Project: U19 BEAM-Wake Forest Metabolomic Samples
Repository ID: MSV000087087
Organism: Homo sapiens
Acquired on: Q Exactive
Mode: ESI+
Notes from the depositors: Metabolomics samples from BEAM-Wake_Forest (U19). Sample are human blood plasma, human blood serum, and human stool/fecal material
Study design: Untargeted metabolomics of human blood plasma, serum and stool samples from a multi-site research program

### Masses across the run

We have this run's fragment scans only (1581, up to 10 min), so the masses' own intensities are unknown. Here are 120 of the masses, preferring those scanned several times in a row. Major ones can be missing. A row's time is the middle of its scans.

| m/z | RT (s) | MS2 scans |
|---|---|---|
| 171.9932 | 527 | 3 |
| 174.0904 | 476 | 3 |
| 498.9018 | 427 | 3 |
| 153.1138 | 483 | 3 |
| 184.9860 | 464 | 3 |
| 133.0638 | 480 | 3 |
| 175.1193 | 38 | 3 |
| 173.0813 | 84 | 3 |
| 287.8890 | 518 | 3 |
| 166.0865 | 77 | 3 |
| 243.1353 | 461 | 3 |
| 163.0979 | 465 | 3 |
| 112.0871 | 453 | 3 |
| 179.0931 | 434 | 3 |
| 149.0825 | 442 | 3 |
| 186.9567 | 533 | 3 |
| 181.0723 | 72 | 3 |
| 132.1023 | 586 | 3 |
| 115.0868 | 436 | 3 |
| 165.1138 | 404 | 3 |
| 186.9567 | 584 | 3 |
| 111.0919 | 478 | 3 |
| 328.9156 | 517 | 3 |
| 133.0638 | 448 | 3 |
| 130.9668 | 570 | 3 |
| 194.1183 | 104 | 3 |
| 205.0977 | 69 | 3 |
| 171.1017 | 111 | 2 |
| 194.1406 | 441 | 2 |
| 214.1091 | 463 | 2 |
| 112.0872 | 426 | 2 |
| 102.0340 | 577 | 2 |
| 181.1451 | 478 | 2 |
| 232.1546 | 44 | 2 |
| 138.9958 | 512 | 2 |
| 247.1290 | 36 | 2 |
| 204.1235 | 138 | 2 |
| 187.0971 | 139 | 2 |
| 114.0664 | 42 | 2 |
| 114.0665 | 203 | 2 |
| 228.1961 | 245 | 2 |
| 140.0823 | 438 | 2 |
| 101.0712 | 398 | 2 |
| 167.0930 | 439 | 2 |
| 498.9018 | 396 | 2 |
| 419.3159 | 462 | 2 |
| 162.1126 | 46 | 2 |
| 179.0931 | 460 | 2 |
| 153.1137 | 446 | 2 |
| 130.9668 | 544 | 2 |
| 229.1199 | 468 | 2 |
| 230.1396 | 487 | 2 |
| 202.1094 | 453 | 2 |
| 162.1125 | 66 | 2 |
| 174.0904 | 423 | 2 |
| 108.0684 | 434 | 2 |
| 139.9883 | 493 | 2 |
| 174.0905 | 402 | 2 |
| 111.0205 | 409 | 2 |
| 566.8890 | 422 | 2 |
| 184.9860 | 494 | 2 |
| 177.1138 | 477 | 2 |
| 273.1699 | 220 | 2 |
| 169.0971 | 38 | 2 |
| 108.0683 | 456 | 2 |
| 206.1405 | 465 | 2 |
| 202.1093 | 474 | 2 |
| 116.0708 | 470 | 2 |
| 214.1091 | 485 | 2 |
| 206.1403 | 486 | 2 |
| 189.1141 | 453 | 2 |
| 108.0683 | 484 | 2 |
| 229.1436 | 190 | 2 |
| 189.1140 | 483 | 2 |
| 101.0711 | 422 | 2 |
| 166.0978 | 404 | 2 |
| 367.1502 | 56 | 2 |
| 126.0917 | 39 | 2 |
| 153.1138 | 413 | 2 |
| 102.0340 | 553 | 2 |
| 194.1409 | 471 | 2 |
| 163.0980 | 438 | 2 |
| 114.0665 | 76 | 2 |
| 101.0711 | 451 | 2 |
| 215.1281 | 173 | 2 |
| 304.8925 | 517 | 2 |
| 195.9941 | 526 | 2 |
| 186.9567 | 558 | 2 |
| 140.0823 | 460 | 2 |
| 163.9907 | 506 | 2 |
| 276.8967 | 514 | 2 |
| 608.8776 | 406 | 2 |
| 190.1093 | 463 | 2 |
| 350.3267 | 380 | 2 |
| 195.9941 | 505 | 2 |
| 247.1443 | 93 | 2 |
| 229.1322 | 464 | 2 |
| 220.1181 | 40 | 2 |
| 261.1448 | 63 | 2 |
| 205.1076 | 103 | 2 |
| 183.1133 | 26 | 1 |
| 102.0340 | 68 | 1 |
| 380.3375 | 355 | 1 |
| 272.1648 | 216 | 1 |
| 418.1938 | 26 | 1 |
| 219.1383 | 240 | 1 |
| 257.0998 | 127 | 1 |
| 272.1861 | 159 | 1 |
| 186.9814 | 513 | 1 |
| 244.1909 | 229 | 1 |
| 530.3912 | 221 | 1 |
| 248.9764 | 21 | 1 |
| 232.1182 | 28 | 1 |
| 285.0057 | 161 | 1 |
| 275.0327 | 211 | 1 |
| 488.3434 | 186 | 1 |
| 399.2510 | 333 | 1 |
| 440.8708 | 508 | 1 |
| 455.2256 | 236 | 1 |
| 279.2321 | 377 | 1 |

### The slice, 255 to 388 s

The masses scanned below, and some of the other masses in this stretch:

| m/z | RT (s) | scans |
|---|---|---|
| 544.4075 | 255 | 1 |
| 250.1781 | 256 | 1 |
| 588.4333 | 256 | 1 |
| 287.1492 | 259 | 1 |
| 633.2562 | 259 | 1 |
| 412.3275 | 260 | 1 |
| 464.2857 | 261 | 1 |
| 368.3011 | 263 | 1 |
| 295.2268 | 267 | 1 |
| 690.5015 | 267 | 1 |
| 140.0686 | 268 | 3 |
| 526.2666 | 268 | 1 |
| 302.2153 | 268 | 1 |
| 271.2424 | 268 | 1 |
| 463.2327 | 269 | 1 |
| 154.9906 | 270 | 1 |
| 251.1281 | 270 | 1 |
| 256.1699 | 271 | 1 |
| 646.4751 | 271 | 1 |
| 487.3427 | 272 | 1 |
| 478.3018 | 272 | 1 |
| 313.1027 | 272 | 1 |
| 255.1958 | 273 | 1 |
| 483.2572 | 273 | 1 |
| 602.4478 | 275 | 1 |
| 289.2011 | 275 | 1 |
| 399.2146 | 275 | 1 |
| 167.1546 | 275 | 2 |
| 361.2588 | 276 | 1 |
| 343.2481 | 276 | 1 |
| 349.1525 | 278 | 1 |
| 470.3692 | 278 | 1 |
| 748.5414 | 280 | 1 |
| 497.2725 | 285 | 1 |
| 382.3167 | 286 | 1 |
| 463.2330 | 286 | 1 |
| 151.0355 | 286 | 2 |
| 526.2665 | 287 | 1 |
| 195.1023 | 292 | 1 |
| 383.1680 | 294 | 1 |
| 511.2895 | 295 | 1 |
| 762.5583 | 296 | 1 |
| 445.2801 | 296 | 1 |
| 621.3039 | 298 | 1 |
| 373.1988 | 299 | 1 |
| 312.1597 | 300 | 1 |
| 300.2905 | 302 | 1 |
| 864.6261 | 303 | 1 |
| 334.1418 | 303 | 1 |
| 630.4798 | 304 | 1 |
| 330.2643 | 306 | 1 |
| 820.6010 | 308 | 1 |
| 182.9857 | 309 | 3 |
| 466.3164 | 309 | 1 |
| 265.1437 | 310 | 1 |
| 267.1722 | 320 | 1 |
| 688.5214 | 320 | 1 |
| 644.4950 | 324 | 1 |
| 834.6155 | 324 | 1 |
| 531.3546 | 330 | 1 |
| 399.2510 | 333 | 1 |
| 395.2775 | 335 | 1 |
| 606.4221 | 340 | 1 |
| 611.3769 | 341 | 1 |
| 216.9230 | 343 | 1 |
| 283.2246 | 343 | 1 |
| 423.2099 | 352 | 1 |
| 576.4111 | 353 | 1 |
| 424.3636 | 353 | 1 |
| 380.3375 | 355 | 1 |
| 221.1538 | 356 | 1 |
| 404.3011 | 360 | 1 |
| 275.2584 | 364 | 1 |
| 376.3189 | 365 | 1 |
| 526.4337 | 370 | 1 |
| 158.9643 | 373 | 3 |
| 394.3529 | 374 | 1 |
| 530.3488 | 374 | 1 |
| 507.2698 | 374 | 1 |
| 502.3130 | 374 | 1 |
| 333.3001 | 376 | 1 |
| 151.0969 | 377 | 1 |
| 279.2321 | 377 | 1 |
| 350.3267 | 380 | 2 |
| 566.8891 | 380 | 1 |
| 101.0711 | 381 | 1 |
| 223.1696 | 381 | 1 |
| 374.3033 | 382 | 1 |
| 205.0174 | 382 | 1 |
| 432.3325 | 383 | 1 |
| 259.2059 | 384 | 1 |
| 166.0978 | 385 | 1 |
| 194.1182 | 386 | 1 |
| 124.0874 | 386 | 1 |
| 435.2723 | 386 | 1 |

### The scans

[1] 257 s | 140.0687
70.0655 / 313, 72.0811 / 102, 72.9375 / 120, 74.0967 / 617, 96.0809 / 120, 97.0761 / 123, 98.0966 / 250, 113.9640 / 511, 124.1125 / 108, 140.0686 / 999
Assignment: By mass alone: 72.0811 C4H10N+, 70.0655 C4H8N+.

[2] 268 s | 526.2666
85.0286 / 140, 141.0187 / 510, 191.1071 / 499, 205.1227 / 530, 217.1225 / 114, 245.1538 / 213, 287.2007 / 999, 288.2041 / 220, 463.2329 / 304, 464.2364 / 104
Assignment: Likely formula C26H36O10 ([M+NH4]+, ion C26H40NO10+).
Peak assignments:
85.0286 = C4H5O2+
141.0187 = C6H5O4+
191.1071 = C12H15O2+
205.1227 = C13H17O2+
217.1225 = C14H17O2+
245.1538 = C16H21O2+
287.2007 = C19H27O2+
463.2329 = C25H35O8+ (CH5NO2 lost)

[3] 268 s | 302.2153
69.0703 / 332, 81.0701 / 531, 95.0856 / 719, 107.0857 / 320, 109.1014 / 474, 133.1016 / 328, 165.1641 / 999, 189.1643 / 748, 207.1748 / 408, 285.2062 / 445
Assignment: Ion formula probably C16H32NO2S+.
Peak assignments:
69.0703 = C5H9+
81.0701 = C6H9+
95.0856 = C7H11+
107.0857 = C8H11+
109.1014 = C8H13+
133.1016 = C10H13+
165.1641 = C12H21+
189.1643 = C14H21+
207.1748 = C14H23O+

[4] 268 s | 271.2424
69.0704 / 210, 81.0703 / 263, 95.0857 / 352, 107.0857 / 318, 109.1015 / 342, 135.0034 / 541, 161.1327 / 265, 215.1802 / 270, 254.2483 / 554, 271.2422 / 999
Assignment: Ion formula C20H31+; adduct and structure open.
Peak assignments:
69.0704 = C5H9+
81.0703 = C6H9+
95.0857 = C7H11+
107.0857 = C8H11+
109.1015 = C8H13+
161.1327 = C12H17+
215.1802 = C16H23+ (C4H8 lost)
271.2422 = C20H31+ precursor

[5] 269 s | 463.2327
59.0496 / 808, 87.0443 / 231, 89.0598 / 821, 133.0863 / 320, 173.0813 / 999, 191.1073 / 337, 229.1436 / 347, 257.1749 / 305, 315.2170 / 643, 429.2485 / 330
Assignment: Ion formula C25H35O8+; adduct and structure open. This scan alone may not settle the call.
Peak assignments:
59.0496 = C3H7O+
87.0443 = C4H7O2+
89.0598 = C4H9O2+
133.0863 = C6H13O3+
173.0813 = C8H13O4+
191.1073 = C12H15O2+
229.1436 = C12H21O4+
257.1749 = C14H25O4+
315.2170 = C17H31O5+

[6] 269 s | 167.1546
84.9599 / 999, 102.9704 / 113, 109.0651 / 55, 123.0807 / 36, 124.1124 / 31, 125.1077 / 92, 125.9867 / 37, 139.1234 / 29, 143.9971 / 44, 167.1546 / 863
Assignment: Ion formula probably C10H19N2+. This spectrum alone may not be enough to confirm it. Much of the strong signal is not assigned to this ion.

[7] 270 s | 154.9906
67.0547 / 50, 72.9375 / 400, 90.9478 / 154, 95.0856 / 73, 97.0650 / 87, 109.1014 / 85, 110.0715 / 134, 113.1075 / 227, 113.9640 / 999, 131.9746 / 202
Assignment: Likely iron adduct ion: FeC4H7N2O+.

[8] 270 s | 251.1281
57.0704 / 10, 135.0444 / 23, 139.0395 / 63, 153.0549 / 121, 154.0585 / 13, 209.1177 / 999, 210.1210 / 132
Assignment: Ion formula C14H19O4+; adduct and structure open.
Peak assignments:
139.0395 = C7H7O3+
153.0549 = C8H9O3+ (C6H10O lost)
209.1177 = C12H17O3+ (C2H2O lost)
Possible structures (probability):
CCCCCc1oc(CCC(=O)O)c(C(=O)O)c1C as [M+H-H2O]+ 12%
(7-methoxy-2,2-dimethyl-3,4-dihydrochromen-6-yl) acetate, COc1cc2c(cc1OC(C)=O)CCC(C)(C)O2 as [M+H]+ 10%
none of these 78%

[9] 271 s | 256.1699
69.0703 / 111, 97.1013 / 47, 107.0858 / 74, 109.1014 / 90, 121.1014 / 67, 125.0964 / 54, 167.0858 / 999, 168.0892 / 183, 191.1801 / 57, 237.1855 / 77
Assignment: Ion formula C17H22NO+; adduct and structure open. Class: Benzene and substituted derivatives.
Peak assignments:
69.0703 = C5H9+
97.1013 = C7H13+
107.0858 = C8H11+
109.1014 = C8H13+
121.1014 = C9H13+
125.0964 = C8H13O+
167.0858 = C13H11+ (C4H11NO lost)

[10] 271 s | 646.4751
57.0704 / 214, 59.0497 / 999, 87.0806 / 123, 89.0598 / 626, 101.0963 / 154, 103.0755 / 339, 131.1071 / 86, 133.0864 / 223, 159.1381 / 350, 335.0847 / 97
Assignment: Likely formula C31H64O12 ([M+NH4]+, ion C31H68NO12+). Class: Organooxygen compounds.
Peak assignments:
57.0704 = C4H9+
59.0497 = C3H7O+
87.0806 = C5H11O+
89.0598 = C4H9O2+
101.0963 = C6H13O+
103.0755 = C5H11O2+
131.1071 = C7H15O2+
133.0864 = C6H13O3+
159.1381 = C9H19O2+

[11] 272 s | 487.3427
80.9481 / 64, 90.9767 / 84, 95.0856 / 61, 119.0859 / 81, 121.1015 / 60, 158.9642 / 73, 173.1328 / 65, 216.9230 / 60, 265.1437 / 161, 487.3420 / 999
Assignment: Likely formula C30H46O5 ([M+H]+, ion C30H47O5+).
Peak assignments:
95.0856 = C7H11+
119.0859 = C9H11+
121.1015 = C9H13+
173.1328 = C13H17+
265.1437 = C15H21O4+
487.3420 = C30H47O5+ precursor
Possible structures for C30H46O5 [M+H]+ (probability):
CC1(C(=O)O)CCC2(C)CCC3(C)C(=CC(=O)C4C5(C)CC(O)C(O)C(C)(C)C5CCC43C)C2C1 5%
24-Hydroxyglycyrrhetic acid, CC1(C(=O)O)CCC2(C)CCC3(C)C(=CC(=O)C4C5(C)CCC(O)C(C)(CO)C5CCC43C)C2C1 5%
CC1(C)CCC2(C(=O)O)C(O)CC3(C)C(C(=O)C=C4C5(C)CCC(O)C(C)(C)C5CCC43C)C2C1 4%
none of these 86%

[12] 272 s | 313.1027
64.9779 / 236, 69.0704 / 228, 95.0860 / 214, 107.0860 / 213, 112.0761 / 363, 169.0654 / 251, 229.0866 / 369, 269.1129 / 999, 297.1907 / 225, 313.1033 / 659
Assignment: Mass differences fit CO2 to 269.1129. By mass alone: 112.0761 C6H10NO+, 107.0860 C8H11+, 95.0860 C7H11+, 69.0704 C5H9+.

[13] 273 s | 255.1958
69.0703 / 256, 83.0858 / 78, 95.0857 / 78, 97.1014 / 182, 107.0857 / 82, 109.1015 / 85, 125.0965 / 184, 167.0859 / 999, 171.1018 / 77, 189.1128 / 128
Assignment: Ion formula C15H27O3+; adduct and structure open. Much of the strong signal is not assigned to this ion.

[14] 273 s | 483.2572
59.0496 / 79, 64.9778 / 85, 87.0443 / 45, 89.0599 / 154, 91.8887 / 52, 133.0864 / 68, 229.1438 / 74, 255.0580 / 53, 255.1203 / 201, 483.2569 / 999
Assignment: Likely formula C23H40O9 ([M+Na]+, ion C23H40NaO9+). This scan alone may not settle the call.
Peak assignments:
59.0496 = C3H7O+
87.0443 = C4H7O2+
89.0599 = C4H9O2+
133.0864 = C6H13O3+
229.1438 = C12H21O4+
255.1203 = C11H20NaO5+
483.2569 = C23H40NaO9+ precursor

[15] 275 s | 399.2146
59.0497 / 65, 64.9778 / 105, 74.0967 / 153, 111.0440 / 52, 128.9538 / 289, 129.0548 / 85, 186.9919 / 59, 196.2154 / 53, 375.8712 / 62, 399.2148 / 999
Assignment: Ion formula probably C22H32NaO5+. This ion alone may not settle the call.

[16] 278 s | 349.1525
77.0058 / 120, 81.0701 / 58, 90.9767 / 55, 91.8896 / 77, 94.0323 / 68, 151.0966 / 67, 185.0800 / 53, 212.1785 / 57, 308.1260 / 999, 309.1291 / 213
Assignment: By mass alone: 151.0966 C6H15O4+, 81.0701 C6H9+.

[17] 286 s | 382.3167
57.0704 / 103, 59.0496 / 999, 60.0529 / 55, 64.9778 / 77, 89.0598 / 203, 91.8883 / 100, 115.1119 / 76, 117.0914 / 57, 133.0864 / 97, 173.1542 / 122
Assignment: Likely formula C19H40O6 ([M+NH4]+, ion C19H44NO6+). Class: Organooxygen compounds.
Peak assignments:
57.0704 = C4H9+
59.0496 = C3H7O+
89.0598 = C4H9O2+
115.1119 = C7H15O+
117.0914 = C6H13O2+
133.0864 = C6H13O3+
173.1542 = C10H21O2+
Possible structures for C19H40O6 [M+NH4]+ (probability):
5,8,11,14-tetramethyl-4,7,10,13,16-pentaoxaicosan-2-ol, CCCCOCC(C)OCC(C)OCC(C)OCC(C)OCC(C)O 20%
CCCCOC(C)COC(C)COC(C)COC(C)COC(C)CO 10%
CC(C)COC(C)COC(C)COC(C)COC(C)COC(C)CO 6%
none of these 64%

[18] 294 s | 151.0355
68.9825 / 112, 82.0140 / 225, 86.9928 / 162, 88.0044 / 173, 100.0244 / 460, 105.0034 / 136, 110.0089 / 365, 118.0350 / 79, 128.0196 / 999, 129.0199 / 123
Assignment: Likely magnesium adduct ion: MgC5H7N2O2+.

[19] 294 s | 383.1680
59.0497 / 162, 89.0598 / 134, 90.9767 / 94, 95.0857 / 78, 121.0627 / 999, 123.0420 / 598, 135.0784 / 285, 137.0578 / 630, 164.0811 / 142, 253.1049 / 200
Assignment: By mass alone: 95.0857 C7H11+, 89.0598 C4H9O2+, 59.0497 C3H7O+. Formula candidates: C17H28NaO8+, score 0.31.

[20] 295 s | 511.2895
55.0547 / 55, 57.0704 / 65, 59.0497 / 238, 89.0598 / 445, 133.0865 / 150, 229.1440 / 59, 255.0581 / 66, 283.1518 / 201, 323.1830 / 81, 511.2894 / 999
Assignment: Likely formula C25H44O9 ([M+Na]+, ion C25H44NaO9+). This ion alone may not settle the call.
Peak assignments:
55.0547 = C4H7+
57.0704 = C4H9+
59.0497 = C3H7O+
89.0598 = C4H9O2+
133.0865 = C6H13O3+
229.1440 = C12H21O4+
283.1518 = C13H24NaO5+
323.1830 = C16H28NaO5+
511.2894 = C25H44NaO9+ precursor

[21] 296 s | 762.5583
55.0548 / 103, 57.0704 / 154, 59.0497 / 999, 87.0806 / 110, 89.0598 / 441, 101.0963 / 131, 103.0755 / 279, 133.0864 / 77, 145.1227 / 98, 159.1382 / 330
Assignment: Ion formula probably C37H80NO14+. Class: Organooxygen compounds.
Peak assignments:
55.0548 = C4H7+
57.0704 = C4H9+
59.0497 = C3H7O+
87.0806 = C5H11O+
89.0598 = C4H9O2+
101.0963 = C6H13O+
103.0755 = C5H11O2+
133.0864 = C6H13O3+
145.1227 = C8H17O2+
159.1382 = C9H19O2+

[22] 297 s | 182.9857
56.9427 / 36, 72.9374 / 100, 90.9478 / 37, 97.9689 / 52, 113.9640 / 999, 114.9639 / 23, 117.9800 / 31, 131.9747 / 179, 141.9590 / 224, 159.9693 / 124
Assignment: Likely inorganic or metal-containing ion.

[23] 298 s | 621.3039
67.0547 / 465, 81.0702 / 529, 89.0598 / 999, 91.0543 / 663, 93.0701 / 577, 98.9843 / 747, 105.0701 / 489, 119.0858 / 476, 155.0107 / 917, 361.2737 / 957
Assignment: Likely the lipid LPI 20:4 (C29H49O12P, [M+H]+).
Peak assignments:
67.0547 = C5H7+
81.0702 = C6H9+
89.0598 = C4H9O2+
91.0543 = C7H7+
93.0701 = C7H9+
98.9843 = H4O4P+
105.0701 = C8H9+
119.0858 = C9H11+
155.0107 = C3H8O5P+
361.2737 = C23H37O3+

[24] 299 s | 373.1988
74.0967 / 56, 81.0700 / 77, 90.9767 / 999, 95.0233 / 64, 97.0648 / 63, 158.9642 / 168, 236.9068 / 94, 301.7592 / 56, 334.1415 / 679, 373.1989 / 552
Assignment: Ion formula probably C20H30NaO5+. This ion alone may not settle the call. Much of the strong signal is not assigned to this ion.

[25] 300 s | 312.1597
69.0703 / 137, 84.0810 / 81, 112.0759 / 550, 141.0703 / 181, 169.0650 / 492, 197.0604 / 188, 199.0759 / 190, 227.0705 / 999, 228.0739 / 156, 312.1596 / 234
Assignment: [M+H]+ of C19H21NO3, probably Piperettine, O=C(C=CC=CC=Cc1ccc2c(c1)OCO2)N1CCCCC1. Class: Benzodioxoles.
Peak assignments:
69.0703 = C5H9+
84.0810 = C5H10N+ tetrahydropyridinium (piperidine type)
112.0759 = C6H10NO+ (*C(=O)N1CCCCC1)
141.0703 = C11H9+
169.0650 = C12H9O+
197.0604 = C13H9O2+
199.0759 = C13H11O2+ (*C=CC=CC=Cc1ccc2c(c1)OCO2)
227.0705 = C14H11O3+ (*C(=O)C=CC=CC=Cc1ccc2c(c1)OCO2)
312.1596 = C19H22NO3+ precursor
Possible structures for C19H21NO3 [M+H]+ (probability):
Piperettine, O=C(C=CC=CC=Cc1ccc2c(c1)OCO2)N1CCCCC1 72%
none of these 28%

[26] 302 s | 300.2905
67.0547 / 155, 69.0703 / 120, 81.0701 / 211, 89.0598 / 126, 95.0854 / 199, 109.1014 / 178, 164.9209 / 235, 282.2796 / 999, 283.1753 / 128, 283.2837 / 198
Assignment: Ion formula C18H38NO2+; adduct and structure open.
Peak assignments:
67.0547 = C5H7+
69.0703 = C5H9+
81.0701 = C6H9+
95.0854 = C7H11+
109.1014 = C8H13+
282.2796 = C18H36NO+ (H2O lost)

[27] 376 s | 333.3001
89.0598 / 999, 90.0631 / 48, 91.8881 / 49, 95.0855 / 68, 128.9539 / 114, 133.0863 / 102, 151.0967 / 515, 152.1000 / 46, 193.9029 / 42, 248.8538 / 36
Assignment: [M+H]+ of C19H40O4; a weak lead is 2-[2-(2-tridecoxyethoxy)ethoxy]ethanol, CCCCCCCCCCCCCOCCOCCOCCO or something close to it.
Peak assignments:
95.0855 = C7H11+
151.0967 = C6H15O4+

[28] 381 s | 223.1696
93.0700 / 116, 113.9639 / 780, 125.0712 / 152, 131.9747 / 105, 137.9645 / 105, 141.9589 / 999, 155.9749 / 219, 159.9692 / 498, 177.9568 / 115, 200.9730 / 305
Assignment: Likely formula C14H22O2 ([M+H]+, ion C14H23O2+). Much of the strong signal is not assigned to this ion.

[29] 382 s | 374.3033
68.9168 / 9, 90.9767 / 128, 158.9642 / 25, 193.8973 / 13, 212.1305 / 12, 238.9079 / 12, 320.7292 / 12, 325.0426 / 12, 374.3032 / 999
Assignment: Ion formula C22H41NNaO2+; adduct and structure open. This ion alone may not settle the call.

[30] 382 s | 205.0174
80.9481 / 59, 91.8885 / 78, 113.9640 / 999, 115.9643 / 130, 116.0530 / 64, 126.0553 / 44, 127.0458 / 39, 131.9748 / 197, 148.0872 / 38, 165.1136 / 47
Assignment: Likely inorganic or metal-containing ion.

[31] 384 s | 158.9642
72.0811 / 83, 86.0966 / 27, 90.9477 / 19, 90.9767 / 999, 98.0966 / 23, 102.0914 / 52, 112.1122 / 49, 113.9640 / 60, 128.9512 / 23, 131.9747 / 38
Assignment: No confident match or formula.

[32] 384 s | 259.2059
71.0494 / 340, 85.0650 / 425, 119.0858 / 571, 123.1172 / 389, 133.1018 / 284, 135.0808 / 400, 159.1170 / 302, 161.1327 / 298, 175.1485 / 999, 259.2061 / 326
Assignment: Ion formula C18H27O+; adduct and structure open. Class: Prenol lipids.
Peak assignments:
71.0494 = C4H7O+
85.0650 = C5H9O+
119.0858 = C9H11+
123.1172 = C9H15+
133.1018 = C10H13+
135.0808 = C9H11O+
159.1170 = C12H15+
161.1327 = C12H17+ (C6H10O lost)
175.1485 = C13H19+ (C5H8O lost)
259.2061 = C18H27O+ precursor

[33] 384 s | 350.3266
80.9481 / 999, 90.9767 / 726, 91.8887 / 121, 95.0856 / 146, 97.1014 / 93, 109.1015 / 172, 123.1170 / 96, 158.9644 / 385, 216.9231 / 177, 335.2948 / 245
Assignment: Elutes with scan 27, and the two masses fit one molecule, C19H40O4, as [M+H]+ there and [M+NH4]+ here. So this ion is probably C19H44NO4+.

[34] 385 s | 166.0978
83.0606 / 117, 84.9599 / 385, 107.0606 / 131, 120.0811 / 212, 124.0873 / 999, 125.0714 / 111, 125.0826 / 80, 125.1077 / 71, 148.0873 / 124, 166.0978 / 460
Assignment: Likely formula C8H11N3O ([M+H]+, ion C8H12N3O+).
Peak assignments:
83.0606 = C4H7N2+ (C4H5NO lost)
107.0606 = C6H7N2+ (C2H5NO lost)
124.0873 = C6H10N3+ (C2H2O lost)
125.0714 = C6H9N2O+ (C2H3N lost)
148.0873 = C8H10N3+ (H2O lost)
166.0978 = C8H12N3O+ precursor

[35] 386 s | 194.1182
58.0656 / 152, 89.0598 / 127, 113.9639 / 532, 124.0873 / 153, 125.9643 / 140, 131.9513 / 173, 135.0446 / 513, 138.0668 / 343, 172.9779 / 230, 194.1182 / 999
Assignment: Ion formula probably C11H16NO2+. This spectrum alone may not be enough to confirm it.

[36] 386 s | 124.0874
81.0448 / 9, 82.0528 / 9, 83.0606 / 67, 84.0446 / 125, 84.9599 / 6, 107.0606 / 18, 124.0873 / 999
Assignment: Ion formula C6H10N3+; adduct and structure open.

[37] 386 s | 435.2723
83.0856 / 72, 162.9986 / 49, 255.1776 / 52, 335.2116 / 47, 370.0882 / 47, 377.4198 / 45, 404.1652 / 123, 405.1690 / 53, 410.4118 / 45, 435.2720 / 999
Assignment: Ion formula C23H40NaO6+; adduct and structure open. This ion alone may not settle the call.

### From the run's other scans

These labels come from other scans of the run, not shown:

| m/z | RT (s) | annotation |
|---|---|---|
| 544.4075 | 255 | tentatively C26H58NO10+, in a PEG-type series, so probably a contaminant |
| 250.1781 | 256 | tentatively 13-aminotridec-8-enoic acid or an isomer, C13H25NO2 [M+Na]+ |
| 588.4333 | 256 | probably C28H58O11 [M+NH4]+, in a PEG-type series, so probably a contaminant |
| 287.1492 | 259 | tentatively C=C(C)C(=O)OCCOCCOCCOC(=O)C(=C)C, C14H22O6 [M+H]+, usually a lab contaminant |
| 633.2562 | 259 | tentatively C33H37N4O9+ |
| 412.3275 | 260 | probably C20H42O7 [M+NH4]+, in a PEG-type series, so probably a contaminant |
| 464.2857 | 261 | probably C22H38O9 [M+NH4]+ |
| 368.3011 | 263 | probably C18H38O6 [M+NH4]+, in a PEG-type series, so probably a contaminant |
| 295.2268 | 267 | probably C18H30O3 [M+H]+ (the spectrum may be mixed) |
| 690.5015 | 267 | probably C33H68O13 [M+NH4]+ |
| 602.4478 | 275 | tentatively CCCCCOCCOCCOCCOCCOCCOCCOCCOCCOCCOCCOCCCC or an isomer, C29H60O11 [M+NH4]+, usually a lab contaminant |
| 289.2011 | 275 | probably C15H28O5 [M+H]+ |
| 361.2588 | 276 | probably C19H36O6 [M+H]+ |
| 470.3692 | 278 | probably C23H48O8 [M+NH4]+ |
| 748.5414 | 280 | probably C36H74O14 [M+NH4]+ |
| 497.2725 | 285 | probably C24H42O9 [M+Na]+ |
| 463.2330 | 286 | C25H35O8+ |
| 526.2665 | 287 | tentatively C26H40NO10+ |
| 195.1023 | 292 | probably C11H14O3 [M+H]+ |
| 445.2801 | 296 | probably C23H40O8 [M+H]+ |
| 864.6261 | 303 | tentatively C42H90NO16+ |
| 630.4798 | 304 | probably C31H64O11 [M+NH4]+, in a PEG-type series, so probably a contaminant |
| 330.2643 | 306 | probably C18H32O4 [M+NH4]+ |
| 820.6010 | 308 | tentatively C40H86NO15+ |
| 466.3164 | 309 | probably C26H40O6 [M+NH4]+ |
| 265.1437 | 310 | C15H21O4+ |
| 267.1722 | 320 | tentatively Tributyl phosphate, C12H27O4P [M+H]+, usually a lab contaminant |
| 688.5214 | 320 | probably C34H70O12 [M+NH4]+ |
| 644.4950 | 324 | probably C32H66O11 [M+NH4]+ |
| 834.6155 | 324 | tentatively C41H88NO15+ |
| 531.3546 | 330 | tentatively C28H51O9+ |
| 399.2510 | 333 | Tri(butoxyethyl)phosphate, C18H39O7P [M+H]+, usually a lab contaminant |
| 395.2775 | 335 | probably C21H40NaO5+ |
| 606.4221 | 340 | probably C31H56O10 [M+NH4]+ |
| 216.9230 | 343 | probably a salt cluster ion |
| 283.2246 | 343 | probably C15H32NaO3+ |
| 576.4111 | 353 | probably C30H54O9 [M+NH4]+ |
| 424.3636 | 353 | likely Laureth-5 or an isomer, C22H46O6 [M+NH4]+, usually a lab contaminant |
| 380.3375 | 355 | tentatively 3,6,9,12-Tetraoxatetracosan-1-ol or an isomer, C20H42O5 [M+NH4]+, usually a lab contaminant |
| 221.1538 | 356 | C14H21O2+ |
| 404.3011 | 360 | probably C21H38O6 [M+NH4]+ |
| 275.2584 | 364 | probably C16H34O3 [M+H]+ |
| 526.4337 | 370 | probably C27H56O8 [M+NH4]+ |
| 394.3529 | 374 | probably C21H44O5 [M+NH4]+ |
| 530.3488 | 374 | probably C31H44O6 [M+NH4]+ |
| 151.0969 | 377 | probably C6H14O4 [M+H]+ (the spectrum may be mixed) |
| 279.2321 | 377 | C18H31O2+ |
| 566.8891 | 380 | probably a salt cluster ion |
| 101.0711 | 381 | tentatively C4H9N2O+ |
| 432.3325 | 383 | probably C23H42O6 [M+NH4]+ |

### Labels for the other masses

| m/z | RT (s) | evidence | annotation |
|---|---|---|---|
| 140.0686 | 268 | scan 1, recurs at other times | unknown (perhaps background, or a peak's tail) |
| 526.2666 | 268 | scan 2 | probably C26H36O10 [M+NH4]+ |
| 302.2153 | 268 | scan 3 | tentatively C16H32NO2S+ |
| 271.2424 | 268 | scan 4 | C20H31+ |
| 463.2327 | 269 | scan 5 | probably C25H35O8+ |
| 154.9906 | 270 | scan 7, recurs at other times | probably an iron adduct ion (perhaps background, or a peak's tail) |
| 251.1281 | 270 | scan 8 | C14H19O4+ |
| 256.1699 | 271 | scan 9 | C17H22NO+ |
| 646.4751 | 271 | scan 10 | probably C31H64O12 [M+NH4]+ |
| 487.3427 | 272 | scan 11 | probably C30H46O5 [M+H]+ |
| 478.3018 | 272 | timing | probably [M+NH4]+ of the molecule that gives 483.2572 (C23H40O9) |
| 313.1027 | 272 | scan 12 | unknown |
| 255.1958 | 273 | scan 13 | probably C15H27O3+ (the spectrum may be mixed) |
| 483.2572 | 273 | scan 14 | probably C23H40O9 [M+Na]+ |
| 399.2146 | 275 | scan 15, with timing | tentatively C22H32NaO5+, though it may just be [M+K]+ of the molecule that gives 361.2588 (C19H36O6) |
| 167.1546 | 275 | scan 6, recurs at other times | tentatively C10H19N2+ (the spectrum may be mixed) (perhaps background, or a peak's tail) |
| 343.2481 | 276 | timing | probably [M+H-H2O]+ of the molecule that gives 361.2588 (C19H36O6) |
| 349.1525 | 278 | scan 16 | unknown |
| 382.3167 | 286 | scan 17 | probably C19H40O6 [M+NH4]+ |
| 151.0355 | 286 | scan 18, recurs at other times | probably a magnesium adduct ion (perhaps background, or a peak's tail) |
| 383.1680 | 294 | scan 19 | unknown |
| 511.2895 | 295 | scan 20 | probably C25H44O9 [M+Na]+ |
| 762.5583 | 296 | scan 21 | tentatively C37H80NO14+, in a PEG-type series, so probably a contaminant |
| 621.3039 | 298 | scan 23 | likely LPI 20:4, C29H49O12P [M+H]+ |
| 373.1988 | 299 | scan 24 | tentatively C20H30NaO5+ (the spectrum may be mixed) |
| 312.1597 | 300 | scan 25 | likely Piperettine, C19H21NO3 [M+H]+ |
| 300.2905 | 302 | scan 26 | C18H38NO2+ |
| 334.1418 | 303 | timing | probably [M+Na]+ of the molecule that gives 312.1597 (likely Piperettine) |
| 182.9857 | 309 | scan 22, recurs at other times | probably an inorganic or metal-containing ion (perhaps background, or a peak's tail) |
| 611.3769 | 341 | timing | probably [M+Na]+ of the molecule that gives 606.4221 (C31H56O10) |
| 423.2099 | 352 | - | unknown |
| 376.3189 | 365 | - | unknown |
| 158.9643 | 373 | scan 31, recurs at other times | unknown (perhaps background, or a peak's tail) |
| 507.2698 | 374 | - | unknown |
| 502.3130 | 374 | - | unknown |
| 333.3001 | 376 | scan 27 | tentatively 2-[2-(2-tridecoxyethoxy)ethoxy]ethanol or an isomer, C19H40O4 [M+H]+, usually a lab contaminant |
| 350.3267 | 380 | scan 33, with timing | probably [M+NH4]+ of the molecule that gives 333.3001 (tentatively 2-[2-(2-tridecoxyethoxy)ethoxy]ethanol or an isomer), usually a lab contaminant |
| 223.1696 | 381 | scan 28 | probably C14H22O2 [M+H]+ (the spectrum may be mixed) |
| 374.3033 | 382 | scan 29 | probably C22H41NNaO2+ |
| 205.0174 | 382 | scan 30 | probably an inorganic or metal-containing ion |
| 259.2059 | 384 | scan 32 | C18H27O+ |
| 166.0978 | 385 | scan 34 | probably C8H11N3O [M+H]+ |
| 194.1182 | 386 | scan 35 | tentatively C11H16NO2+ |
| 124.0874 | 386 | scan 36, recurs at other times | probably C6H10N3+ (perhaps background, or a peak's tail) |
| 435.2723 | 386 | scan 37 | probably C23H40NaO6+ |

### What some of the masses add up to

- At 273 s, 2 masses probably come from one molecule, C23H40O9: 483.2572 [M+Na]+ and 478.3018 [M+NH4]+.
- At 276 s, 2 masses probably come from one molecule, C19H36O6: 361.2588 [M+H]+ and 343.2481 [M+H-H2O]+.
- At 300 s, 2 masses probably come from one molecule, likely Piperettine (C19H21NO3): 312.1597 [M+H]+ and 334.1418 [M+Na]+.
- At 340 s, 2 masses probably come from one molecule, C31H56O10: 606.4221 [M+NH4]+ and 611.3769 [M+Na]+.
- At 376 s, 2 masses probably come from one molecule, tentatively 2-[2-(2-tridecoxyethoxy)ethoxy]ethanol or an isomer (C19H40O4), usually a lab contaminant: 333.3001 [M+H]+ and 350.3267 [M+NH4]+.